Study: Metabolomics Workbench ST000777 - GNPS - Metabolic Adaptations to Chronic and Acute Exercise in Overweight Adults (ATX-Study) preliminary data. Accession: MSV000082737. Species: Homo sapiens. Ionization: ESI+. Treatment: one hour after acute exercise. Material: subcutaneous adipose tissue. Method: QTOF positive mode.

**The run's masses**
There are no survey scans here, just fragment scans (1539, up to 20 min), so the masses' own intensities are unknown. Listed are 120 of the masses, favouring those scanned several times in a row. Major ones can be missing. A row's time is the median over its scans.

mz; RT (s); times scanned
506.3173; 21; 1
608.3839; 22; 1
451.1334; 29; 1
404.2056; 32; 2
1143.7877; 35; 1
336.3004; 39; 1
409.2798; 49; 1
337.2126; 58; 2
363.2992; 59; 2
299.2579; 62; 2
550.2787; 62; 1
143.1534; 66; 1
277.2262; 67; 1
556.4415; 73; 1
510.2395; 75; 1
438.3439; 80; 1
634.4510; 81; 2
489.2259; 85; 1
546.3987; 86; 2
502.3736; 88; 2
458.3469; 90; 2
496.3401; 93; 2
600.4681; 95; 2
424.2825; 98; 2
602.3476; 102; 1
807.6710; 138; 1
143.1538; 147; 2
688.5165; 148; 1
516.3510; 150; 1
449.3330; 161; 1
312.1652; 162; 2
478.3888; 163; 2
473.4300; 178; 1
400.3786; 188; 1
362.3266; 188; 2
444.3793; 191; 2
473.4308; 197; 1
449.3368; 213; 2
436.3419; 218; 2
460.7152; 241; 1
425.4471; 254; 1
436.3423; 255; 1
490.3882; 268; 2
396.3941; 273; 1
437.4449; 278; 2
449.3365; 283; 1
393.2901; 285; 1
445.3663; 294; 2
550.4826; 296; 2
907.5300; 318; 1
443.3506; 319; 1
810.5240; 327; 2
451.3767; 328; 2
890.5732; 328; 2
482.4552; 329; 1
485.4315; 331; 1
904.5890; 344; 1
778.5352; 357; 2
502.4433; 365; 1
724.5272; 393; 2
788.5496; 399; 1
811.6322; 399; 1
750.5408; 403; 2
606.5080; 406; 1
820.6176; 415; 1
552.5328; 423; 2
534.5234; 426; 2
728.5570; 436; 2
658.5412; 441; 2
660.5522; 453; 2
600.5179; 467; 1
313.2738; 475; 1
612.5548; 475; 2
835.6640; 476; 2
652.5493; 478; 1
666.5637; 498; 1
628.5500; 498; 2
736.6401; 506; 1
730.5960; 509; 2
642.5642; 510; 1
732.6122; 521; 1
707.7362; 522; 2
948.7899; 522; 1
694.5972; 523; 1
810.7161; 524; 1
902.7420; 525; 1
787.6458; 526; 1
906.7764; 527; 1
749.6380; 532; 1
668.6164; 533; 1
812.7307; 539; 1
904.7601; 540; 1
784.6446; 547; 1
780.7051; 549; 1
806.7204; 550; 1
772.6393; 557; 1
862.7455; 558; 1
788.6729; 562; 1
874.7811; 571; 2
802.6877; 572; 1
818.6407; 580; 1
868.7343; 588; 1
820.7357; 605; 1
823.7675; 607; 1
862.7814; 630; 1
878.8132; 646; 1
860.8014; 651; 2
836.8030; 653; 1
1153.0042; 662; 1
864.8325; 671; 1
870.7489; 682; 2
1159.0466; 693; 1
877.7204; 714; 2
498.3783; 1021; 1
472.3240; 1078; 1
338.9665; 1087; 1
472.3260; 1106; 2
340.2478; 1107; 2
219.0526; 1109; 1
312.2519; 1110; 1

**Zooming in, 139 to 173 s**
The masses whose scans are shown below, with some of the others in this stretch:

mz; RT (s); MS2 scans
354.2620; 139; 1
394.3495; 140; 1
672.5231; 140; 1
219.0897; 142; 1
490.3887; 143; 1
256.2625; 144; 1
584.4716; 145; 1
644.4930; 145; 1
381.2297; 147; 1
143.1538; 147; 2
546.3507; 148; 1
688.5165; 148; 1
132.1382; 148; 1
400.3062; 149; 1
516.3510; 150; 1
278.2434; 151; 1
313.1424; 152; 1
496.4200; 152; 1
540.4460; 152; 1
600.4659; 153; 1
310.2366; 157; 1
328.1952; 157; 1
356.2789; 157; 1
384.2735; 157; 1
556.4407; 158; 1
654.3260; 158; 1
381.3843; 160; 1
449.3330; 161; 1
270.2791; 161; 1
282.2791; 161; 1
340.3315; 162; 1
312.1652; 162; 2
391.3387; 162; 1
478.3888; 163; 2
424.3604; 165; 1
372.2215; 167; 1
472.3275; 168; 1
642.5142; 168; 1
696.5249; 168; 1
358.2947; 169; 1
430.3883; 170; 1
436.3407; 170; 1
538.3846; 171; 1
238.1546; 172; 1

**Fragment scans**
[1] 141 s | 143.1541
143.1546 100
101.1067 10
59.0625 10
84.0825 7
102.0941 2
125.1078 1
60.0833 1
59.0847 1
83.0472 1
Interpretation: Ion formula probably C8H19N2+. A better scan would help confirm this.

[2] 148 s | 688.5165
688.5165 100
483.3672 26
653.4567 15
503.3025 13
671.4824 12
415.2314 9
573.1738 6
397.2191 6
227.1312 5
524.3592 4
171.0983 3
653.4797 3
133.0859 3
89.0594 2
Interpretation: Small ions: 133.0859 C6H13O3+, 89.0594 C4H9O2+.

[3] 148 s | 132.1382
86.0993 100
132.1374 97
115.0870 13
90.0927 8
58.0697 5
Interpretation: Composition C7H18NO+; not identified further. A better scan would help confirm this. Some main peaks are unassigned, so the spectrum may be mixed.

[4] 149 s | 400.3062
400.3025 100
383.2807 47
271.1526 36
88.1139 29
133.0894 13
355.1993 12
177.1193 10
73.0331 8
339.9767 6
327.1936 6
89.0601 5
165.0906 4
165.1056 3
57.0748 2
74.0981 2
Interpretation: Losses from the precursor: NH3 to 383.2807. Small ions: 89.0601 C4H9O2+.

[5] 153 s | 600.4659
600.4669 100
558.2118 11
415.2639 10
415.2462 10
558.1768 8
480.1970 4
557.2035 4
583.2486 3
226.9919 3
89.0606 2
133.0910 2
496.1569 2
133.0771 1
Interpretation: Ion formula probably C30H66NO10+.

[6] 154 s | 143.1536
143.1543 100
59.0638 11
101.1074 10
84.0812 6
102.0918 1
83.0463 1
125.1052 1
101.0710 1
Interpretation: Ion C8H19N2+, likely [M+H]+ of C8H18N2; structure open.
Possible structures for C8H18N2 [M+H]+ (probability): 0.06 N,N'-di(propan-2-yl)ethene-1,2-diamine, CC(C)NC=CNC(C)C; 0.06 N,N'-di(propan-2-yl)ethanimidamide, CC(=NC(C)C)NC(C)C; 0.88 none of these
Fragment ions: 143.1543 = C8H19N2+ precursor; 101.1074 = C5H13N2+ loss of C3H6; 84.0812 = C5H10N+ loss of C3H9N

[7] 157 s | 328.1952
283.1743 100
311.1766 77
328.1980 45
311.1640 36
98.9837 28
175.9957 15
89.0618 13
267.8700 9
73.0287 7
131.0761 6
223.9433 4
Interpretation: Ion formula probably C13H30NO8+. The call may need more than this one scan.

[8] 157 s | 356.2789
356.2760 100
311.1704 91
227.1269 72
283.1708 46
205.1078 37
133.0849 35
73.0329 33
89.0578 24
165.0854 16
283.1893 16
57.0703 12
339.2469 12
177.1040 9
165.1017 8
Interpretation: Ion formula probably C20H38NO4+.

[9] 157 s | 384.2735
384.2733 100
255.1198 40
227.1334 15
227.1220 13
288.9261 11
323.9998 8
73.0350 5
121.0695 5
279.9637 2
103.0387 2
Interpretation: Composition C21H38NO5+; not identified further. A better scan would help confirm this.

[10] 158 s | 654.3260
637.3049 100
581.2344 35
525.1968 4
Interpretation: Tentatively CC(C)(C)c1ccc(OP2(=O)OCC3(CO2)COP(=O)(Oc2ccc(C(C)(C)C)cc2C(C)(C)C)OC3)c(C(C)(C)C)c1 (C33H50O8P2, [M+NH4]+). A better scan would help confirm this.
Possible structures for C33H50O8P2 [M+NH4]+ (probability): 0.53 CC(C)(C)c1ccc(OP2(=O)OCC3(CO2)COP(=O)(Oc2ccc(C(C)(C)C)cc2C(C)(C)C)OC3)c(C(C)(C)C)c1; 0.47 none of these
Fragment ions: 637.3049 = C33H51O8P2+ loss of NH3

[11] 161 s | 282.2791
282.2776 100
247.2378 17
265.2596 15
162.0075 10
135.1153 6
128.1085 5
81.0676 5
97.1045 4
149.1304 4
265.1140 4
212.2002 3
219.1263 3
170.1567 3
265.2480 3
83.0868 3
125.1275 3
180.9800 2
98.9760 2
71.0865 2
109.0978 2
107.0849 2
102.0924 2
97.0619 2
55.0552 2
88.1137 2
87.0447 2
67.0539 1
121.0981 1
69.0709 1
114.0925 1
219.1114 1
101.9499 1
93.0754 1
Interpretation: Composition C18H36NO+; not identified further. A better scan would help confirm this.

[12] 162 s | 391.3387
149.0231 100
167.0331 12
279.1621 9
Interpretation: No annotation.

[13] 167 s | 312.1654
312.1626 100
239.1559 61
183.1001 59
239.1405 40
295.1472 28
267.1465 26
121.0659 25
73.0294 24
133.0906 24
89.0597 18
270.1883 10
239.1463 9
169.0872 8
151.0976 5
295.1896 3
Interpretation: Losses from the precursor: CH3NO to 267.1465. Small ions: 89.0597 C4H9O2+. Commonly read as 89.0597 (polyethylene glycol unit), though other structures fit.

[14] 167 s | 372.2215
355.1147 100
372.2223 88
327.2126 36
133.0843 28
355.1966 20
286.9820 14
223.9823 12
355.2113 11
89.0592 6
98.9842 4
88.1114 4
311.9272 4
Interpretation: Losses from the precursor: NH3 to 355.1966. Small ions: 89.0592 C4H9O2+.

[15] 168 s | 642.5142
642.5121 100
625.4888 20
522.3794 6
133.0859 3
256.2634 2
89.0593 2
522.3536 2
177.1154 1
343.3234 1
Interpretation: Tentatively CCCCCCCCCCCCCCCOCCOCCOCCOCCOCCOCCOCCOCCOCCO or a related isomer (C33H68O10, [M+NH4]+). Class: Organooxygen compounds.
Fragment ions: 642.5121 = C33H72NO10+ precursor; 625.4888 = C33H69O10+ loss of NH3; 256.2634 = C16H34NO+; 133.0859 = C6H13O3+; 89.0593 = C4H9O2+

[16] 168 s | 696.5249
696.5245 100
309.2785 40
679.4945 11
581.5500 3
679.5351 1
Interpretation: Tentatively CCCCCCCCC=CCCCCCCCC(=O)OCCOCCOCCOCCOCCOCCOCCOCCOCCO or a related isomer (C36H70O11, [M+NH4]+).
Fragment ions: 696.5245 = C36H74NO11+ precursor; 309.2785 = C20H37O2+

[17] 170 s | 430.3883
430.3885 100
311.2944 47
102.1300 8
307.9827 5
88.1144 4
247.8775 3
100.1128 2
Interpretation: Ion formula probably C25H52NO4+.
Fragment ions: 430.3885 = C25H52NO4+ precursor; 311.2944 = C20H39O2+ loss of C5H13NO2; 100.1128 = C6H14N+

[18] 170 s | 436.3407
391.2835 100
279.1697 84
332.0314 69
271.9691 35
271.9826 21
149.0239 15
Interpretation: Ion formula probably C26H46NO4+.

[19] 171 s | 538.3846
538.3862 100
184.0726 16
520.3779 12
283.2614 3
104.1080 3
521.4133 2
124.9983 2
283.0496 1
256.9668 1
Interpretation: Level 3: LPC 19:0 | C27H56NO7P | [M+H]+.
Fragment ions: 538.3862 = C27H57NO7P+ precursor; 520.3779 = C27H55NO6P+ loss of H2O; 184.0726 = C5H15NO4P+

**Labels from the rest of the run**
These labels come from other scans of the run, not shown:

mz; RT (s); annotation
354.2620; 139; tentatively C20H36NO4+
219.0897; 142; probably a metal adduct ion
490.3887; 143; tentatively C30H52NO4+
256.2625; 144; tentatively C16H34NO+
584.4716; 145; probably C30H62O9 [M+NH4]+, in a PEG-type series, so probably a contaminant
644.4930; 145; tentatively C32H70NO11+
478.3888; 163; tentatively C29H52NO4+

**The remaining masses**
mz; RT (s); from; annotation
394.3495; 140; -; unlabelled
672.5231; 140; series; probably an ethoxylated polymer, one of a series 44.026 Da apart in neutral mass
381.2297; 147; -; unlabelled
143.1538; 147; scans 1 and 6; probably C8H18N2 [M+H]+
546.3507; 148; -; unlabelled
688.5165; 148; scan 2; unlabelled
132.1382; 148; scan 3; probably C7H18NO+ (the spectrum may be mixed)
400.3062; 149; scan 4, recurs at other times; unlabelled (perhaps background, or a peak's tail)
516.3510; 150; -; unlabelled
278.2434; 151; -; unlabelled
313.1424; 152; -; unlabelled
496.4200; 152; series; probably an ethoxylated polymer, one of a series 44.026 Da apart in neutral mass
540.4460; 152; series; probably an ethoxylated polymer, one of a series 44.026 Da apart in neutral mass
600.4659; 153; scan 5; tentatively C30H66NO10+
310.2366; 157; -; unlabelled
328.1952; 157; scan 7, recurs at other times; tentatively C13H30NO8+ (perhaps background, or a peak's tail)
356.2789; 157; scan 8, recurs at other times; tentatively C20H38NO4+ (perhaps background, or a peak's tail)
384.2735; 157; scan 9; probably C21H38NO5+
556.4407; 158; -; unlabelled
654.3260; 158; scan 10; tentatively CC(C)(C)c1ccc(OP2(=O)OCC3(CO2)COP(=O)(Oc2ccc(C(C)(C)C)cc2C(C)(C)C)OC3)c(C(C)(C)C)c1, C33H50O8P2 [M+NH4]+, usually a lab contaminant
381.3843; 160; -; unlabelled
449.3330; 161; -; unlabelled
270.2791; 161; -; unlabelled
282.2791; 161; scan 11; probably C18H36NO+
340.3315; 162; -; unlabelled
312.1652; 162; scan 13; unlabelled
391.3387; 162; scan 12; unlabelled
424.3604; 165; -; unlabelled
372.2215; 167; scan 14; unlabelled
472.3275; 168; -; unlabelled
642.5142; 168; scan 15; tentatively CCCCCCCCCCCCCCCOCCOCCOCCOCCOCCOCCOCCOCCOCCO or an isomer, C33H68O10 [M+NH4]+, usually a lab contaminant
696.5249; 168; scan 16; tentatively CCCCCCCCC=CCCCCCCCC(=O)OCCOCCOCCOCCOCCOCCOCCOCCOCCO or an isomer, C36H70O11 [M+NH4]+, usually a lab contaminant
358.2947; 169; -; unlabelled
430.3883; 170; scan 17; tentatively C25H52NO4+
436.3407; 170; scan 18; tentatively C26H46NO4+
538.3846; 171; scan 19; LPC 19:0, C27H56NO7P [M+H]+
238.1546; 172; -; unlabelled